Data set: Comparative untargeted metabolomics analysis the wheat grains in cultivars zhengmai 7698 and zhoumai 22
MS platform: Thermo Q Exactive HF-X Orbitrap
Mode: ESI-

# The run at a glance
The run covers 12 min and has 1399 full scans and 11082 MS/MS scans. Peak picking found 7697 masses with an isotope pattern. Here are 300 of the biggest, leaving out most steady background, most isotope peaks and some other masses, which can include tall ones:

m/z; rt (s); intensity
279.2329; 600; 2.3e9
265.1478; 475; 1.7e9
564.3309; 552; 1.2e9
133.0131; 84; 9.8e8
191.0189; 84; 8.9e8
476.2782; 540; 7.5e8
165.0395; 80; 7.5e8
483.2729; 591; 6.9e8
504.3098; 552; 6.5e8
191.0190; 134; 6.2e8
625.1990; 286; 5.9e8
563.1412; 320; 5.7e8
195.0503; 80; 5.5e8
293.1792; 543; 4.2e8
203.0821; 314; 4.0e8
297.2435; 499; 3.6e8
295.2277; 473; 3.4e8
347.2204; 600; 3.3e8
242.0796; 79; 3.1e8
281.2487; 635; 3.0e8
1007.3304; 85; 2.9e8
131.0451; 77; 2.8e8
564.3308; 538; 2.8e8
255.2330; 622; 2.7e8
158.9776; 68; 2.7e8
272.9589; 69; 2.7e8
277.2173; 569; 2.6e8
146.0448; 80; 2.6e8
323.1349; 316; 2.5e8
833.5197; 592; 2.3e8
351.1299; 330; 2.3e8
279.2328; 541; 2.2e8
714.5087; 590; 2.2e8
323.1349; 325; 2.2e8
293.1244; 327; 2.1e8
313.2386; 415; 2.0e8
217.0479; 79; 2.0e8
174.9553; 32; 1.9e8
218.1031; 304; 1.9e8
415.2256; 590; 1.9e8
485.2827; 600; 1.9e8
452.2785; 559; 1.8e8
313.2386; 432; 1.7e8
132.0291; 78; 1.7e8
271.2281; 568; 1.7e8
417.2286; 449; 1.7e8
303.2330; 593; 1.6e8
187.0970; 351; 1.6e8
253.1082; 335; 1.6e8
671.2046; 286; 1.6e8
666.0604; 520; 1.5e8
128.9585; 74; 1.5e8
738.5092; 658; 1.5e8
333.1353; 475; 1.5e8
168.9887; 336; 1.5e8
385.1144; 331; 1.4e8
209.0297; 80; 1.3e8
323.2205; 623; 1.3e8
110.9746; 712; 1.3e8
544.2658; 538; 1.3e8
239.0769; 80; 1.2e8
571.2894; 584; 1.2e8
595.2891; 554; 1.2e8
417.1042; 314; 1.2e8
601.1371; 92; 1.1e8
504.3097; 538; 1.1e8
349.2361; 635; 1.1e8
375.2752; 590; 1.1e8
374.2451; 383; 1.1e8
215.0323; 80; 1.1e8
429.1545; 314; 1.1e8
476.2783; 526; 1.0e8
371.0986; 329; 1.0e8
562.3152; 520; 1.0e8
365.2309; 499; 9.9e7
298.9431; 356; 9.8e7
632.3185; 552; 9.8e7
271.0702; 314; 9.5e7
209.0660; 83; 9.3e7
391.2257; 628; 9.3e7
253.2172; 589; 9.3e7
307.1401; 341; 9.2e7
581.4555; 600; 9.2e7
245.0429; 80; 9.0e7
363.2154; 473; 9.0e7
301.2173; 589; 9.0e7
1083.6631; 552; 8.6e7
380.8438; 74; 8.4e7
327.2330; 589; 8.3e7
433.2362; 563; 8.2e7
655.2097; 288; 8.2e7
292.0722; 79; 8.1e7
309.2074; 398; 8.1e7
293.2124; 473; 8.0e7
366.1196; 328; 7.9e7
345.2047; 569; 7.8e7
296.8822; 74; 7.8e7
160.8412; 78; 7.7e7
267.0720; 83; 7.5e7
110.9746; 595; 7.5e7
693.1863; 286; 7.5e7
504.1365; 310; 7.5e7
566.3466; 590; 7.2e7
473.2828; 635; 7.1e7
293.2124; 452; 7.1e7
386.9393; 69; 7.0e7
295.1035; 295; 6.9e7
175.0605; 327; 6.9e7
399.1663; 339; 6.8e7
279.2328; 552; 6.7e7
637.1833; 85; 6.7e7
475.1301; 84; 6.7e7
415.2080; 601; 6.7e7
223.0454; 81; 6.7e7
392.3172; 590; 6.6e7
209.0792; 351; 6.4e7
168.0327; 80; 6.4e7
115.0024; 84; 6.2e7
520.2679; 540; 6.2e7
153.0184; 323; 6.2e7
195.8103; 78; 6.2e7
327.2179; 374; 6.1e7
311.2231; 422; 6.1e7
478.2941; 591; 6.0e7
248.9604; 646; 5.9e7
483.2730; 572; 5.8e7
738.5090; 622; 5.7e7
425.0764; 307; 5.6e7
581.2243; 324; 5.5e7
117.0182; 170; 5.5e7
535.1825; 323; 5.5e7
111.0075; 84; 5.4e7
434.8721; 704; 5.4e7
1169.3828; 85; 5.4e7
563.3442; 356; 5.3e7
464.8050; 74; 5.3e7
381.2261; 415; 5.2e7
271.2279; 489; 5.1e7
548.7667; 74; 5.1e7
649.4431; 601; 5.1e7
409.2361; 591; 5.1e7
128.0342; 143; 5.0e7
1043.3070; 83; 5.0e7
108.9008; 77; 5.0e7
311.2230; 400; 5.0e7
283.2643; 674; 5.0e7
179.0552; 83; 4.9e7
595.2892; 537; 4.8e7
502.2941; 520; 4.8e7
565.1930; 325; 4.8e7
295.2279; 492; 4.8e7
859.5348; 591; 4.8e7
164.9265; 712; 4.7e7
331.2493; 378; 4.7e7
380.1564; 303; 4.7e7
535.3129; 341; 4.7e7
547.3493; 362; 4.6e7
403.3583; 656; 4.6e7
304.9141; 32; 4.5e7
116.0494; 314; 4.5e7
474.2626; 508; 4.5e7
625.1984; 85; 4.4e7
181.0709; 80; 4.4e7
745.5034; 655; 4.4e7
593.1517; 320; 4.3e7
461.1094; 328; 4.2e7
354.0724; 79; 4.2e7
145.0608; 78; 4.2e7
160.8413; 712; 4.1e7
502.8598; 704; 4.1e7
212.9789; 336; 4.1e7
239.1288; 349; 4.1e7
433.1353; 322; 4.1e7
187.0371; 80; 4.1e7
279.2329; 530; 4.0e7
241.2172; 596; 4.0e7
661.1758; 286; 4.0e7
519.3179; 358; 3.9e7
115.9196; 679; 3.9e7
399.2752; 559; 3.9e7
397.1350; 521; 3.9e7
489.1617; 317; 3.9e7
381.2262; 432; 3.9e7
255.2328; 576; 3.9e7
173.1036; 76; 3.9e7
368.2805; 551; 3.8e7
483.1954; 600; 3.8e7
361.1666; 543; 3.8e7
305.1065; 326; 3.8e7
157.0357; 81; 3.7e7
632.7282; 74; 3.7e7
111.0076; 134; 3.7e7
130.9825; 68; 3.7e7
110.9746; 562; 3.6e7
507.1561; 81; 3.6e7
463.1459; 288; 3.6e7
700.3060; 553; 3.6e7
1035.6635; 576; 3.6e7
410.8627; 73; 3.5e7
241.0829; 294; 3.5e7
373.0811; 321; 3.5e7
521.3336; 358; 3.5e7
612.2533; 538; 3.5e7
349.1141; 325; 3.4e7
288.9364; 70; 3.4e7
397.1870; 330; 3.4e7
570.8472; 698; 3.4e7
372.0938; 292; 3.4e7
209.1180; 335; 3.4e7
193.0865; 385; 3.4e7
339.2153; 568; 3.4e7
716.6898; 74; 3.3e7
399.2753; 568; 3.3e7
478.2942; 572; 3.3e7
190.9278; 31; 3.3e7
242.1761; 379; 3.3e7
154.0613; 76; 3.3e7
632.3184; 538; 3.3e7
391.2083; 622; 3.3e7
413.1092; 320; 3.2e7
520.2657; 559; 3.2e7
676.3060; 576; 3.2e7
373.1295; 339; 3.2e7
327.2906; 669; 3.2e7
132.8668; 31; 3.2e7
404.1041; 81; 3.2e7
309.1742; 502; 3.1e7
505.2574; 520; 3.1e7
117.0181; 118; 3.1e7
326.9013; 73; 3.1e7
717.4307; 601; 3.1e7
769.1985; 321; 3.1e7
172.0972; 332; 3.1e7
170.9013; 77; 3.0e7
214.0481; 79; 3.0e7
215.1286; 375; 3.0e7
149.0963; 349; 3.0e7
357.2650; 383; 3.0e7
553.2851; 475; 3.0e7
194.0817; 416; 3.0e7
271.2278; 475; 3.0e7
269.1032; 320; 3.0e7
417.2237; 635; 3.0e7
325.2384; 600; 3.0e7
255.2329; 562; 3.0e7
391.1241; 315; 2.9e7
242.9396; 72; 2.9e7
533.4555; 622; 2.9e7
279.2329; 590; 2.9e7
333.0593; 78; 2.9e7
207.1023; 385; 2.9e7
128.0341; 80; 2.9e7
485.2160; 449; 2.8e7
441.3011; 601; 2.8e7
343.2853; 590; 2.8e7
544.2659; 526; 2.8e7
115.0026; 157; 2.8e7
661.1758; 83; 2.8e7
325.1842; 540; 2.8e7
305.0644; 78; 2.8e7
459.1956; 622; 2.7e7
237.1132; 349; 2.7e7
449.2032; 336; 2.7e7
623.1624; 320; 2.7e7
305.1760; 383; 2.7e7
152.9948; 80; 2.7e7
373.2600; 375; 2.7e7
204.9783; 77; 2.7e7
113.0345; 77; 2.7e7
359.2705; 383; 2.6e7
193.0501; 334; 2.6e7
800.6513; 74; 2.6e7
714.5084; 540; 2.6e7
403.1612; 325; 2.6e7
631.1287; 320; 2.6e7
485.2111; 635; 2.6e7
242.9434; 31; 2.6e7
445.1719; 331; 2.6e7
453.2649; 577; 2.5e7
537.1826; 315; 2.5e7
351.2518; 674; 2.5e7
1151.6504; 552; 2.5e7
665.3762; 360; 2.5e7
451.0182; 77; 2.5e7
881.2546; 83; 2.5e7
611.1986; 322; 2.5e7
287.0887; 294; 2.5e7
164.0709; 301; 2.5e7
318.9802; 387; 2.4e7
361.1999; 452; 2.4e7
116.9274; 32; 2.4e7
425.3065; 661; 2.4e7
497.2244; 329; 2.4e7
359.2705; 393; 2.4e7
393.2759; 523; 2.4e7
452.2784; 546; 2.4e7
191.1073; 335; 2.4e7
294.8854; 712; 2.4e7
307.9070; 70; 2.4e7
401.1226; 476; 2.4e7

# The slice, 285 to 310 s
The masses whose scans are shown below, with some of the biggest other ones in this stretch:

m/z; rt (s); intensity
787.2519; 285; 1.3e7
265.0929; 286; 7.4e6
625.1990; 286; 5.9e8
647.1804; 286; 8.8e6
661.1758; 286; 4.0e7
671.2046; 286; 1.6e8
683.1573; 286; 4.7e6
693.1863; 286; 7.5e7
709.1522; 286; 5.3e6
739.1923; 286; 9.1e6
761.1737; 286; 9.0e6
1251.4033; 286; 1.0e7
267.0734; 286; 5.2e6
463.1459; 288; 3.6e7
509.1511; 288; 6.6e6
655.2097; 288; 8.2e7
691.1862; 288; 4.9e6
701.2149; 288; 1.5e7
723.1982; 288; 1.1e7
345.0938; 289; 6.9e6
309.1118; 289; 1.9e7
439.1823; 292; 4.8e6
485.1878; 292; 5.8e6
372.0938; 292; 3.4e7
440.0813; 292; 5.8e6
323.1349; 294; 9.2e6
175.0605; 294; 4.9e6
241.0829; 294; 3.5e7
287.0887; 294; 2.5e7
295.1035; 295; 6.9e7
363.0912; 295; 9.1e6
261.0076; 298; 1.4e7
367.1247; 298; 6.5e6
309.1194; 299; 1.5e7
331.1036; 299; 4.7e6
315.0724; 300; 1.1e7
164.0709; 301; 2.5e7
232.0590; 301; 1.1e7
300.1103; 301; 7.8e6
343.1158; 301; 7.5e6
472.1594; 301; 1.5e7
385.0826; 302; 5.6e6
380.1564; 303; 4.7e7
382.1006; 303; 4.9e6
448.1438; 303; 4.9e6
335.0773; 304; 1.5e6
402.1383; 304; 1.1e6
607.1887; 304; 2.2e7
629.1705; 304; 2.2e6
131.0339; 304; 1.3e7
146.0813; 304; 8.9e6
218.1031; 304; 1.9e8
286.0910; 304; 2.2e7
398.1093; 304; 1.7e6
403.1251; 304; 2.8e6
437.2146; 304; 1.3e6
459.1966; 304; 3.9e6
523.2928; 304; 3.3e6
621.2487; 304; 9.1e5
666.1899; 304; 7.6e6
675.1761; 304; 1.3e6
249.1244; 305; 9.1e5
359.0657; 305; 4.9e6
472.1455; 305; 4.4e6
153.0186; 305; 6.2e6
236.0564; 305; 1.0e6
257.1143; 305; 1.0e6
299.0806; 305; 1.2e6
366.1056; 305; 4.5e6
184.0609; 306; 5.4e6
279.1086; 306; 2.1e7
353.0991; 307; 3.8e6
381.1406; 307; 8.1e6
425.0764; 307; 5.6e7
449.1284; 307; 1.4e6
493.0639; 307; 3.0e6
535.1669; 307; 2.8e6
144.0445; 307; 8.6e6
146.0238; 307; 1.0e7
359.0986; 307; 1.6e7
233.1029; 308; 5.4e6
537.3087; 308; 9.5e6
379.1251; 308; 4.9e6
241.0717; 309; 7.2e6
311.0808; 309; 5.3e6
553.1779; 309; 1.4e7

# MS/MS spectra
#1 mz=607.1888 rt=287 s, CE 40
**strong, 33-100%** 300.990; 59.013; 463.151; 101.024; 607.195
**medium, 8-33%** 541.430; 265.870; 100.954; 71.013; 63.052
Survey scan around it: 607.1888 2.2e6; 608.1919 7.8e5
Tentative composition C25H35O17-. This scan alone may not settle the call.

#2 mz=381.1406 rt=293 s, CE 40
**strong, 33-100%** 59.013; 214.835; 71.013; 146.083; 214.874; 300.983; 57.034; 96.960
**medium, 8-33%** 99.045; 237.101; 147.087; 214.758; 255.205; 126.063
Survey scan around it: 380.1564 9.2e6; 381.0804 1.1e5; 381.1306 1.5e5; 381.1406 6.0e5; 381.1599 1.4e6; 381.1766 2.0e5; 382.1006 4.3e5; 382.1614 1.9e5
Tentative composition C15H25O11-. The spectrum may be mixed.

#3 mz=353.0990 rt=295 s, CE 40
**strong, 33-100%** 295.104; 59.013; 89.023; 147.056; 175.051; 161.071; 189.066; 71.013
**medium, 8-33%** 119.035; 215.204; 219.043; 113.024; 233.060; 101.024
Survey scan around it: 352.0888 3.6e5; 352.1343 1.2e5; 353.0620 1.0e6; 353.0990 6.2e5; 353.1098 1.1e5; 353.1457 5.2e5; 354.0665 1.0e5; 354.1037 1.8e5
Likely formula C15H18N2O8 ([M-H]-, ion C15H17N2O8-). This scan alone may not settle the call. The spectrum may be mixed.
Peak formulas, by exact mass: 59.013 C2H3O2-; 71.013 C3H3O2-; 89.023 C3H5O3-; 101.024 C4H5O3-; 113.024 C5H5O3-; 119.035 C4H7O4-; 147.056 C8H7N2O-; 161.071 C9H9N2O-; 175.051 C9H7N2O2-; 189.066 C10H9N2O2-; 295.104 C14H17NO6-•

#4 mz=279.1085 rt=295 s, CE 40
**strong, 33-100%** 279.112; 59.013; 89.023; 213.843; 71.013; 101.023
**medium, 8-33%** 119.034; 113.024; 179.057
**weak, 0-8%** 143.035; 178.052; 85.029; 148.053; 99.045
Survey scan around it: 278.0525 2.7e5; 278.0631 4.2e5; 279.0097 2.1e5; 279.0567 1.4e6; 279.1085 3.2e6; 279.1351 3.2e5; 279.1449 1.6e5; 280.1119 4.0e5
Not annotated.

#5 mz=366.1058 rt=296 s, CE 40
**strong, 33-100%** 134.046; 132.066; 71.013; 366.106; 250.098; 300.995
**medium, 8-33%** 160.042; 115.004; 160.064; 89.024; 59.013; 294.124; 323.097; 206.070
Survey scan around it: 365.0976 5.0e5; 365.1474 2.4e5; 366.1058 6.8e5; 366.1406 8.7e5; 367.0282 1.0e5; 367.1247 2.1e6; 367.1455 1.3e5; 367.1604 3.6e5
Composition C14H16N5O7-; not identified further.
Peak formulas, by exact mass: 59.013 C2H3O2-; 71.013 C3H3O2-; 89.024 C3H5O3-; 132.066 C5H10NO3-; 134.046 C5H4N5-; 160.064 C9H8N2O-•; 323.097 C13H15N4O6-; 366.106 C14H16N5O7- (precursor)

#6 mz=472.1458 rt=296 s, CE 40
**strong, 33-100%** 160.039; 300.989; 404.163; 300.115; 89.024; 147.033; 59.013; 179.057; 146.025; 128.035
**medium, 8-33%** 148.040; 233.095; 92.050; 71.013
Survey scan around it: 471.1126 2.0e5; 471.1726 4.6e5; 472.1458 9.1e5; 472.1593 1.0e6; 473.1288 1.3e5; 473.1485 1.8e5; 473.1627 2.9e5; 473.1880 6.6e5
Not annotated. The spectrum may be mixed.

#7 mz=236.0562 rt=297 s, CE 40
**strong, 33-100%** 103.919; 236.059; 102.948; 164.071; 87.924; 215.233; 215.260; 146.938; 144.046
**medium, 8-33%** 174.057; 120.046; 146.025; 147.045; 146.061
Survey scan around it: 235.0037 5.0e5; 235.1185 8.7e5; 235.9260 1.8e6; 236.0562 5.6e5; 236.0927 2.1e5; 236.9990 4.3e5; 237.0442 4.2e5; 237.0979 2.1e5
Unknown. The spectrum may be mixed.

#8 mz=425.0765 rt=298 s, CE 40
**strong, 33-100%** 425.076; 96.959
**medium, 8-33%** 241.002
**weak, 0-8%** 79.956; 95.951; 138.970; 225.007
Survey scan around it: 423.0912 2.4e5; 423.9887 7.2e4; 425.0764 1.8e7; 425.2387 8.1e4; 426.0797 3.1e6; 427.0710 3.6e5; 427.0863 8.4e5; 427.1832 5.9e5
Tentative formulas, best first: C16H17N4O8S-, score 0.15.

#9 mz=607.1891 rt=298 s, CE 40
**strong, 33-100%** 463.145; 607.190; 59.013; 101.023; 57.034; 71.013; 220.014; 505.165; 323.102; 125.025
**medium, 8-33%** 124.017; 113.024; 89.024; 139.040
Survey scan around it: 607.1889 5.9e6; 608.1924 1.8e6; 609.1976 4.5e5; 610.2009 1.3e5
Unknown.

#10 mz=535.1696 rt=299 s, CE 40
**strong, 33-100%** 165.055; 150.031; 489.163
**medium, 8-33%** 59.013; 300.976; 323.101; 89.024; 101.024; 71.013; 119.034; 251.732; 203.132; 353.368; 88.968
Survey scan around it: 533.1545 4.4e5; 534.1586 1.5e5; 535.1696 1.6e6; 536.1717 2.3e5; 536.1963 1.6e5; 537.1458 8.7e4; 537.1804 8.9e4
Composition C22H31O15-; not identified further. Class: Organooxygen compounds.
Peak formulas, by exact mass: 59.013 C2H3O2-; 71.013 C3H3O2-; 89.024 C3H5O3-; 101.024 C4H5O3-; 119.034 C4H7O4-; 150.031 C8H6O3-•; 165.055 C9H9O3-

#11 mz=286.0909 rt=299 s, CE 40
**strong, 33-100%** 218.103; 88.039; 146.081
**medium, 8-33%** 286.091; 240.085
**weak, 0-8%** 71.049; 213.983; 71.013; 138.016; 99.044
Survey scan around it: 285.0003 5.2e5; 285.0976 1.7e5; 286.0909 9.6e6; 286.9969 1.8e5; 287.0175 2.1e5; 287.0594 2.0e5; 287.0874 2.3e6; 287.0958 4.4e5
Composition C10H17NNaO7-; not identified further. This ion alone may not settle the call.
Peak formulas, by exact mass: 71.013 C3H3O2-; 71.049 C4H7O-; 88.039 C3H6NO2-; 138.016 C4H5NNaO3-; 146.081 C6H12NO3-; 218.103 C9H16NO5-; 286.091 C10H17NNaO7- (precursor)

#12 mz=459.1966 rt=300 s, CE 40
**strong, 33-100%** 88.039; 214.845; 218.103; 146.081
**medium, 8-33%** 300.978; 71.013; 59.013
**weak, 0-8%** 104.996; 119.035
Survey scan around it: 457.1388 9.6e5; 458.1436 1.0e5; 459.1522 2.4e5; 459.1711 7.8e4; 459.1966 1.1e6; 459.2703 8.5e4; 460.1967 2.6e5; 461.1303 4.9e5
No annotation.

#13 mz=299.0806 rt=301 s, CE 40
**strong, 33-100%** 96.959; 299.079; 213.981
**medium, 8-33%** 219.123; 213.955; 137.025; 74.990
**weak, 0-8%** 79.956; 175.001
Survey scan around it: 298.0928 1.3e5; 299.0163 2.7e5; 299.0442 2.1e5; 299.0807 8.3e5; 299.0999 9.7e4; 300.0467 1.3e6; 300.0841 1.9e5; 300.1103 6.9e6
Tentative composition C10H19O8S-.
Peak formulas, by exact mass: 74.990 C2H3OS-; 96.959 HO4S-; 137.025 C7H5O3-; 219.123 C10H19O5-; 299.079 C10H19O8S- (precursor)

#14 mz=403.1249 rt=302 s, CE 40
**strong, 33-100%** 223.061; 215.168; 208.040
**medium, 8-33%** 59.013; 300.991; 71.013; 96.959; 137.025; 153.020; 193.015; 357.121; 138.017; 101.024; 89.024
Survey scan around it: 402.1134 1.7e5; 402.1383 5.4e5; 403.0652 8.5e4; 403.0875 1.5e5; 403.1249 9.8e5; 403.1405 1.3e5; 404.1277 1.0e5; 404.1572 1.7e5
Mass differences fit C6H12O6 to 223.061.

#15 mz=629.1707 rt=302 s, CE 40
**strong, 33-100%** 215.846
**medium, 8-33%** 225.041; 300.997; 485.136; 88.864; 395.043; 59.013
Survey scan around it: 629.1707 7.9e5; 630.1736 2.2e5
Tentative composition C25H34NaO17-. This ion alone may not settle the call. Much of the strong signal is not assigned to this ion.

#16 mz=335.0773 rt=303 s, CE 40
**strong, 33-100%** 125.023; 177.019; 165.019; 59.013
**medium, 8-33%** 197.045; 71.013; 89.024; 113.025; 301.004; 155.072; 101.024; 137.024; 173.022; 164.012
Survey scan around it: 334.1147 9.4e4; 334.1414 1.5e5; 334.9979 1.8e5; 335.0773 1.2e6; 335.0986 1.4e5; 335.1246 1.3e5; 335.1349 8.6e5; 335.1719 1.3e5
Tentative composition C16H15O8-. The spectrum may be mixed.
Peak formulas, by exact mass: 59.013 C2H3O2-; 71.013 C3H3O2-; 89.024 C3H5O3-; 101.024 C4H5O3-; 113.025 C5H5O3-; 125.023 C6H5O3-; 137.024 C7H5O3-; 165.019 C8H5O4-; 177.019 C9H5O4-; 197.045 C9H9O5-

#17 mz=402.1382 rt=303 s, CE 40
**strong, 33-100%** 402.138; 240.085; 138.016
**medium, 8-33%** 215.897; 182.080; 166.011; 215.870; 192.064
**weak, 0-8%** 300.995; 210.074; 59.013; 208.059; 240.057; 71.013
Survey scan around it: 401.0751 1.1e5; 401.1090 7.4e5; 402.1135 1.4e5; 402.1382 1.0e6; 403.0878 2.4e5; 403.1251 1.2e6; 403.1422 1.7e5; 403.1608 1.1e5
Mass differences fit C6H10O5 to 240.085.

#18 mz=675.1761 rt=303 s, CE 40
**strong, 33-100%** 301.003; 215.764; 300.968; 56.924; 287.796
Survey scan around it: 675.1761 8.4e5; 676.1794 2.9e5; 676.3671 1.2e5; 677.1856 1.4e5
Tentative composition C26H36NaO19-. This ion alone may not settle the call.

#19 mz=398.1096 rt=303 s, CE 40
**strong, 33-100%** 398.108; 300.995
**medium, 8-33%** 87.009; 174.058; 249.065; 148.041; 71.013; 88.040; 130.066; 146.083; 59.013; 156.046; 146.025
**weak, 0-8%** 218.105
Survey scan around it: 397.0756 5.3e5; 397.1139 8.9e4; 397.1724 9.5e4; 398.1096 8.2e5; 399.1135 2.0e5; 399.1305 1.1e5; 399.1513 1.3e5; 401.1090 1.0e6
Composition C17H20NO10-; not identified further.

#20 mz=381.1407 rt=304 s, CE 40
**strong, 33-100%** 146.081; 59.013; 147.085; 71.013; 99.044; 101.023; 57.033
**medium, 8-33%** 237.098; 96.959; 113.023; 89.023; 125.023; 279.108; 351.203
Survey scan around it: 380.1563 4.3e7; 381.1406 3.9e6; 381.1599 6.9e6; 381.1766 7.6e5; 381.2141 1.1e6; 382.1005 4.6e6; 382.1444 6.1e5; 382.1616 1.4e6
Composition C15H25O11-; not identified further. The spectrum may be mixed.
Peak formulas, by exact mass: 57.033 C3H5O-; 59.013 C2H3O2-; 71.013 C3H3O2-; 89.023 C3H5O3-; 99.044 C5H7O2-; 101.023 C4H5O3-; 113.023 C5H5O3-; 125.023 C6H5O3-; 279.108 C11H19O8-

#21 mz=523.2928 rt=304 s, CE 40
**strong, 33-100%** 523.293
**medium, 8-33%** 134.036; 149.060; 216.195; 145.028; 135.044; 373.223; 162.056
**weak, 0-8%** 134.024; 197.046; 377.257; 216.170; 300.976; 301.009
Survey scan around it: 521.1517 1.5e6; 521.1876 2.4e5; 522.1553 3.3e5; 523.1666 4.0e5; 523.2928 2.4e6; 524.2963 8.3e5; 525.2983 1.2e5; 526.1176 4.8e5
Tentative formulas, best first: C29H39N4O5-, score 0.35.

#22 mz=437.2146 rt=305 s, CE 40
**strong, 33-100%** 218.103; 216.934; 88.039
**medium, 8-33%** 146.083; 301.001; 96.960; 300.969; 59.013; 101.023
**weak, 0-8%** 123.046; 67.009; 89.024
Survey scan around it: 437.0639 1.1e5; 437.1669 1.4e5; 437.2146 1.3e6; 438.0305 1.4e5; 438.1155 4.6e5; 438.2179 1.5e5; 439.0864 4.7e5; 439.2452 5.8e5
Composition C18H33N2O10-; not identified further.
Peak formulas, by exact mass: 59.013 C2H3O2-; 88.039 C3H6NO2-; 89.024 C3H5O3-; 101.023 C4H5O3-; 218.103 C9H16NO5-

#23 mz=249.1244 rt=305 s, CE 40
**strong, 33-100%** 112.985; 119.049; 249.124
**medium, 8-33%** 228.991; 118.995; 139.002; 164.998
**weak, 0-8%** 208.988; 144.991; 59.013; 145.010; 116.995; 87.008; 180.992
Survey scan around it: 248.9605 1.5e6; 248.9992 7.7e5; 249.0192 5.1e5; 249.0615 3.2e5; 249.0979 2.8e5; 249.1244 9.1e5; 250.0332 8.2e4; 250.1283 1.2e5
No confident match or formula. The spectrum may be mixed.

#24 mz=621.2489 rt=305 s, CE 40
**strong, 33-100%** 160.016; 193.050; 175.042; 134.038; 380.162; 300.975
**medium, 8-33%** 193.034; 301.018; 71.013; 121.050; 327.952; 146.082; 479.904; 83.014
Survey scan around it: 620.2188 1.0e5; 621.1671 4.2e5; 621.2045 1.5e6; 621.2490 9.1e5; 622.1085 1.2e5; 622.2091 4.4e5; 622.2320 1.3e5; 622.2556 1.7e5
Unassigned. The spectrum may be mixed.

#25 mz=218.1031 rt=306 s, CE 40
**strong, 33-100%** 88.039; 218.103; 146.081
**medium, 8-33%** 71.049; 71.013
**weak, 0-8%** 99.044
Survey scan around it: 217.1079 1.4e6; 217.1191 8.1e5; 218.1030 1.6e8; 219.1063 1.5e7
[M-H]- of pantothenic acid (C9H17NO5); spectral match. O=C(O)CCNC(=O)C(O)C(C)(C)CO.
Peak formulas, by exact mass: 71.013 C3H3O2-; 71.049 C4H7O- (*C(C)(C)CO); 88.039 C3H6NO2-; 99.044 C5H7O2-; 146.081 C6H12NO3- (*NC(=O)C(O)C(C)(C)CO); 218.103 C9H16NO5- (precursor)

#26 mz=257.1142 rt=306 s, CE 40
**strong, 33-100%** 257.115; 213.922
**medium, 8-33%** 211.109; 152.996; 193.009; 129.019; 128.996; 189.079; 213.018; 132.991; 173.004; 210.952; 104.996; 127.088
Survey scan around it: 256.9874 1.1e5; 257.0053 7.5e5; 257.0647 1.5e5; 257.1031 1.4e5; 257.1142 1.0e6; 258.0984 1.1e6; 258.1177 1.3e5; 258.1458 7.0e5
No annotation. The spectrum may be mixed.

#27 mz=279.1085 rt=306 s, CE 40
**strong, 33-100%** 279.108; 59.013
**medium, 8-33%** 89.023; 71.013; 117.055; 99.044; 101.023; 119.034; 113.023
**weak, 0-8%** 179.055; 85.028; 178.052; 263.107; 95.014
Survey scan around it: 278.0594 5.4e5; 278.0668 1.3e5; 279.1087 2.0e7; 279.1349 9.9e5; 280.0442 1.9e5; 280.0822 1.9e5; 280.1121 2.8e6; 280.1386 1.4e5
Composition C11H19O8-; not identified further.
Peak formulas, by exact mass: 59.013 C2H3O2-; 71.013 C3H3O2-; 85.028 C4H5O2-; 89.023 C3H5O3-; 95.014 C5H3O2-; 99.044 C5H7O2-; 101.023 C4H5O3-; 113.023 C5H5O3-; 117.055 C5H9O3-; 119.034 C4H7O4-; 179.055 C6H11O6-; 279.108 C11H19O8- (precursor)

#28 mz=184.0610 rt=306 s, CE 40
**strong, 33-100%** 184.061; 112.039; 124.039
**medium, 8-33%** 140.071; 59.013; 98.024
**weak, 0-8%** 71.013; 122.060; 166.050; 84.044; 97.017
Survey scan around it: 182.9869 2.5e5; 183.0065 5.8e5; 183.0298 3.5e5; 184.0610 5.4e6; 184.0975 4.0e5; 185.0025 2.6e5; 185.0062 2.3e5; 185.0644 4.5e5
Composition C8H10NO4-; not identified further.
Peak formulas, by exact mass: 59.013 C2H3O2-; 71.013 C3H3O2-; 84.044 C4H6NO-; 98.024 C4H4NO2-; 112.039 C5H6NO2-; 122.060 C7H8NO-; 124.039 C6H6NO2-; 140.071 C7H10NO2-; 166.050 C8H8NO3-; 184.061 C8H10NO4- (precursor)

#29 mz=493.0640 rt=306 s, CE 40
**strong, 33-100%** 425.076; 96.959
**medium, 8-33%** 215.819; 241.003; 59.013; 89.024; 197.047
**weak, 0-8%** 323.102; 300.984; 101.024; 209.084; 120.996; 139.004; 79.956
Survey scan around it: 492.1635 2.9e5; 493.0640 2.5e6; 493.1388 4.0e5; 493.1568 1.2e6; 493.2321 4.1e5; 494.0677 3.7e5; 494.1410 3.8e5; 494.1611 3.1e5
Not annotated.

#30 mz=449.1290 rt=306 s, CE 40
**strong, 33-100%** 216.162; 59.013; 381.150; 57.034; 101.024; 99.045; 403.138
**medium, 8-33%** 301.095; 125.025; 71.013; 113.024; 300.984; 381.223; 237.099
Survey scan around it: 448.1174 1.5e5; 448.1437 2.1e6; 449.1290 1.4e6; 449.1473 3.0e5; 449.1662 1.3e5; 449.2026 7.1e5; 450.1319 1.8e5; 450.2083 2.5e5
Tentative composition C18H25O13-. This ion alone may not settle the call.

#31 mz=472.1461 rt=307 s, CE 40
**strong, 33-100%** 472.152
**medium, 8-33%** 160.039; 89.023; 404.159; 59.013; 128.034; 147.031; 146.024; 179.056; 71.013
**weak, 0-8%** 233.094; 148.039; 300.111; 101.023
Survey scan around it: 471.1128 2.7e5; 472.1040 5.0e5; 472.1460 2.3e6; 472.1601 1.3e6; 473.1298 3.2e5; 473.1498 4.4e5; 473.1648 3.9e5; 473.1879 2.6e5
Mass differences fit C12H20O10 to 148.039.

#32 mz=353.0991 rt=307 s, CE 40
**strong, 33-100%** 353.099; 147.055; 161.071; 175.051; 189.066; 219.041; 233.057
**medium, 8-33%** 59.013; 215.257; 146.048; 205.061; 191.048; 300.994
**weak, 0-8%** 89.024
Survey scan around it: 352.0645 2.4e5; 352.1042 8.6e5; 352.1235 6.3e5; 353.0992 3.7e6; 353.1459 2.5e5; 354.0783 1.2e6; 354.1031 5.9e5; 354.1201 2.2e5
Unknown.

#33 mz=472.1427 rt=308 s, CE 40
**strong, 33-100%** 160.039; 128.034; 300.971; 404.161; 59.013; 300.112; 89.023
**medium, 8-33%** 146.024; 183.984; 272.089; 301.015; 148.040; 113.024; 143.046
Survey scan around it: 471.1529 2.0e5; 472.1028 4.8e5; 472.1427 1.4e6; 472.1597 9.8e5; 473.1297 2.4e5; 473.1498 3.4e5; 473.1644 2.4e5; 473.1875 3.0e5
Tentative formulas, best first: C16H30N3O9S2-, score 0.12. The spectrum may be mixed.

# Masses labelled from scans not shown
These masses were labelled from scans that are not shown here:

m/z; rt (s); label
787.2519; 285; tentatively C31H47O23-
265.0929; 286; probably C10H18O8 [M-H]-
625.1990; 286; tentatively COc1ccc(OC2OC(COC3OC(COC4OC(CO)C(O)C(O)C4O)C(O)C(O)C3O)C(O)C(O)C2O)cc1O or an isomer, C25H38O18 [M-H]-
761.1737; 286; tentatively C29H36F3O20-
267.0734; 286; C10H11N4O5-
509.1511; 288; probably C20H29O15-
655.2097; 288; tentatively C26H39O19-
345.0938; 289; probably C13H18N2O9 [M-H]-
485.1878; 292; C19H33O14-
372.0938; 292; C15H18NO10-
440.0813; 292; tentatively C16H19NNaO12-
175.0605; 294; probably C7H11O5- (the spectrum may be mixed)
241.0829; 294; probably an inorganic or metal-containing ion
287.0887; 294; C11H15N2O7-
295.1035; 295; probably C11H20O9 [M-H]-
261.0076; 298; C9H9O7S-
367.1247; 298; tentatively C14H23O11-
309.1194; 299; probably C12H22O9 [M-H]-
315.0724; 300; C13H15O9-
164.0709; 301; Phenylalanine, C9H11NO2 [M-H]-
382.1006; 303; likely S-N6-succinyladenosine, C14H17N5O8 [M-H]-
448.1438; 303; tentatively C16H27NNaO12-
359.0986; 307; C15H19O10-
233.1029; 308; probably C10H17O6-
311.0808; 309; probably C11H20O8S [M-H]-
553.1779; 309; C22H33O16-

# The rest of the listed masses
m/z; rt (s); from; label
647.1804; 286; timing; probably [M+Na-2H]- of the molecule that gives 625.1990 (C25H38O18)
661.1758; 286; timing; probably [M+Cl]- of the molecule that gives 625.1990 (C25H38O18)
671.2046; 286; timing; probably [M+HCOO]- of the molecule that gives 625.1990 (C25H38O18)
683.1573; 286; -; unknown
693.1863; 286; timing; probably [M-H+HCOONa]- of the molecule that gives 625.1990 (C25H38O18)
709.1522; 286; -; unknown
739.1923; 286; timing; probably [M+CF3COO]- of the molecule that gives 625.1990 (C25H38O18)
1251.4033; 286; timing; probably [2M-H]- of the molecule that gives 625.1990 (C25H38O18)
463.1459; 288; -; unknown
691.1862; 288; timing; probably [M+Cl]- of the molecule that gives 655.2097 (tentatively C26H40O19)
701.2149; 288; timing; probably [M+HCOO]- of the molecule that gives 655.2097 (tentatively C26H40O19)
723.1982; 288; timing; probably [M-H+HCOONa]- of the molecule that gives 655.2097 (tentatively C26H40O19)
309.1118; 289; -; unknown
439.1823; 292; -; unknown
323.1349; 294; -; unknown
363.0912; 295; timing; probably [M-H+HCOONa]- of the molecule that gives 295.1035 (C11H20O9)
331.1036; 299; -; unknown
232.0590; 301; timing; probably [M-H+HCOONa]- of the molecule that gives 164.0709 (Phenylalanine)
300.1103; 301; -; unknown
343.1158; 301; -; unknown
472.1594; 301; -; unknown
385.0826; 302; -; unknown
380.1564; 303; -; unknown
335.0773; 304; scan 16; tentatively C16H15O8- (the spectrum may be mixed)
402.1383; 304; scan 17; unknown
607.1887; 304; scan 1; tentatively C25H35O17-
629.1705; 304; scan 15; tentatively C25H34NaO17- (the spectrum may be mixed)
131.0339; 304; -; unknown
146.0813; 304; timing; probably an in-source fragment of the molecule that gives 218.1031 (putatively pantothenic acid)
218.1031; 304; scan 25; putatively pantothenic acid, C9H17NO5 [M-H]-
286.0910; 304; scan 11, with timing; probably [M-H+HCOONa]- of the molecule that gives 218.1031 (putatively pantothenic acid)
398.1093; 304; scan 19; probably C17H20NO10-
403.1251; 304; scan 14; unknown
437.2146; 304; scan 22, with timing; probably [2M-H]- of the molecule that gives 218.1031 (putatively pantothenic acid)
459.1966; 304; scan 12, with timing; probably [2M+Na-2H]- of the molecule that gives 218.1031 (putatively pantothenic acid)
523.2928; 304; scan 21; unknown
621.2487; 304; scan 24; unknown
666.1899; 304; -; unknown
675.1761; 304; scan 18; tentatively C26H36NaO19-
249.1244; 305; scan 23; unknown
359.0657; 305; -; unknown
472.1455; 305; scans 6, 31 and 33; unknown
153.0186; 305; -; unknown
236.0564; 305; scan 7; unknown
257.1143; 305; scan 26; unknown
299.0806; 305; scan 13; tentatively C10H19O8S-
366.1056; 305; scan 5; C14H16N5O7-
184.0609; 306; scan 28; C8H10NO4-
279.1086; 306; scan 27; C11H19O8-
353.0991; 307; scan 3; probably C15H18N2O8 [M-H]- (the spectrum may be mixed)
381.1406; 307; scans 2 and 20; tentatively C15H25O11- (the spectrum may be mixed)
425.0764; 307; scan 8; unknown
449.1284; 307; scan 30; tentatively C18H25O13-
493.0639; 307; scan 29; unknown
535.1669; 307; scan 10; C22H31O15-
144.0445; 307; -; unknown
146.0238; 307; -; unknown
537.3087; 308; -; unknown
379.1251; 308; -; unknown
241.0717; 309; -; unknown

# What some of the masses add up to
- At 286 s, 7 masses probably come from one molecule, tentatively COc1ccc(OC2OC(COC3OC(COC4OC(CO)C(O)C(O)C4O)C(O)C(O)C3O)C(O)C(O)C2O)cc1O or an isomer (C25H38O18): 625.1990 [M-H]-, 671.2046 [M+HCOO]-, 661.1758 [M+Cl]-, 647.1804 [M+Na-2H]-, 693.1863 [M-H+HCOONa]-, 739.1923 [M+CF3COO]- and 1251.4033 [2M-H]-.
- At 288 s, 4 masses probably come from one molecule, C26H40O19: 655.2097 [M-H]-, 701.2149 [M+HCOO]-, 691.1862 [M+Cl]- and 723.1982 [M-H+HCOONa]-.
- At 295 s, 2 masses probably come from one molecule, C11H20O9: 295.1035 [M-H]- and 363.0912 [M-H+HCOONa]-.
- At 301 s, 2 masses probably come from one molecule, Phenylalanine (C9H11NO2): 164.0709 [M-H]- and 232.0590 [M-H+HCOONa]-.
- At 304 s, 5 masses probably come from one molecule, putatively pantothenic acid (C9H17NO5): 218.1031 [M-H]-, 286.0910 [M-H+HCOONa]-, 437.2146 [2M-H]-, 459.1966 [2M+Na-2H]- and 146.0813 fragment.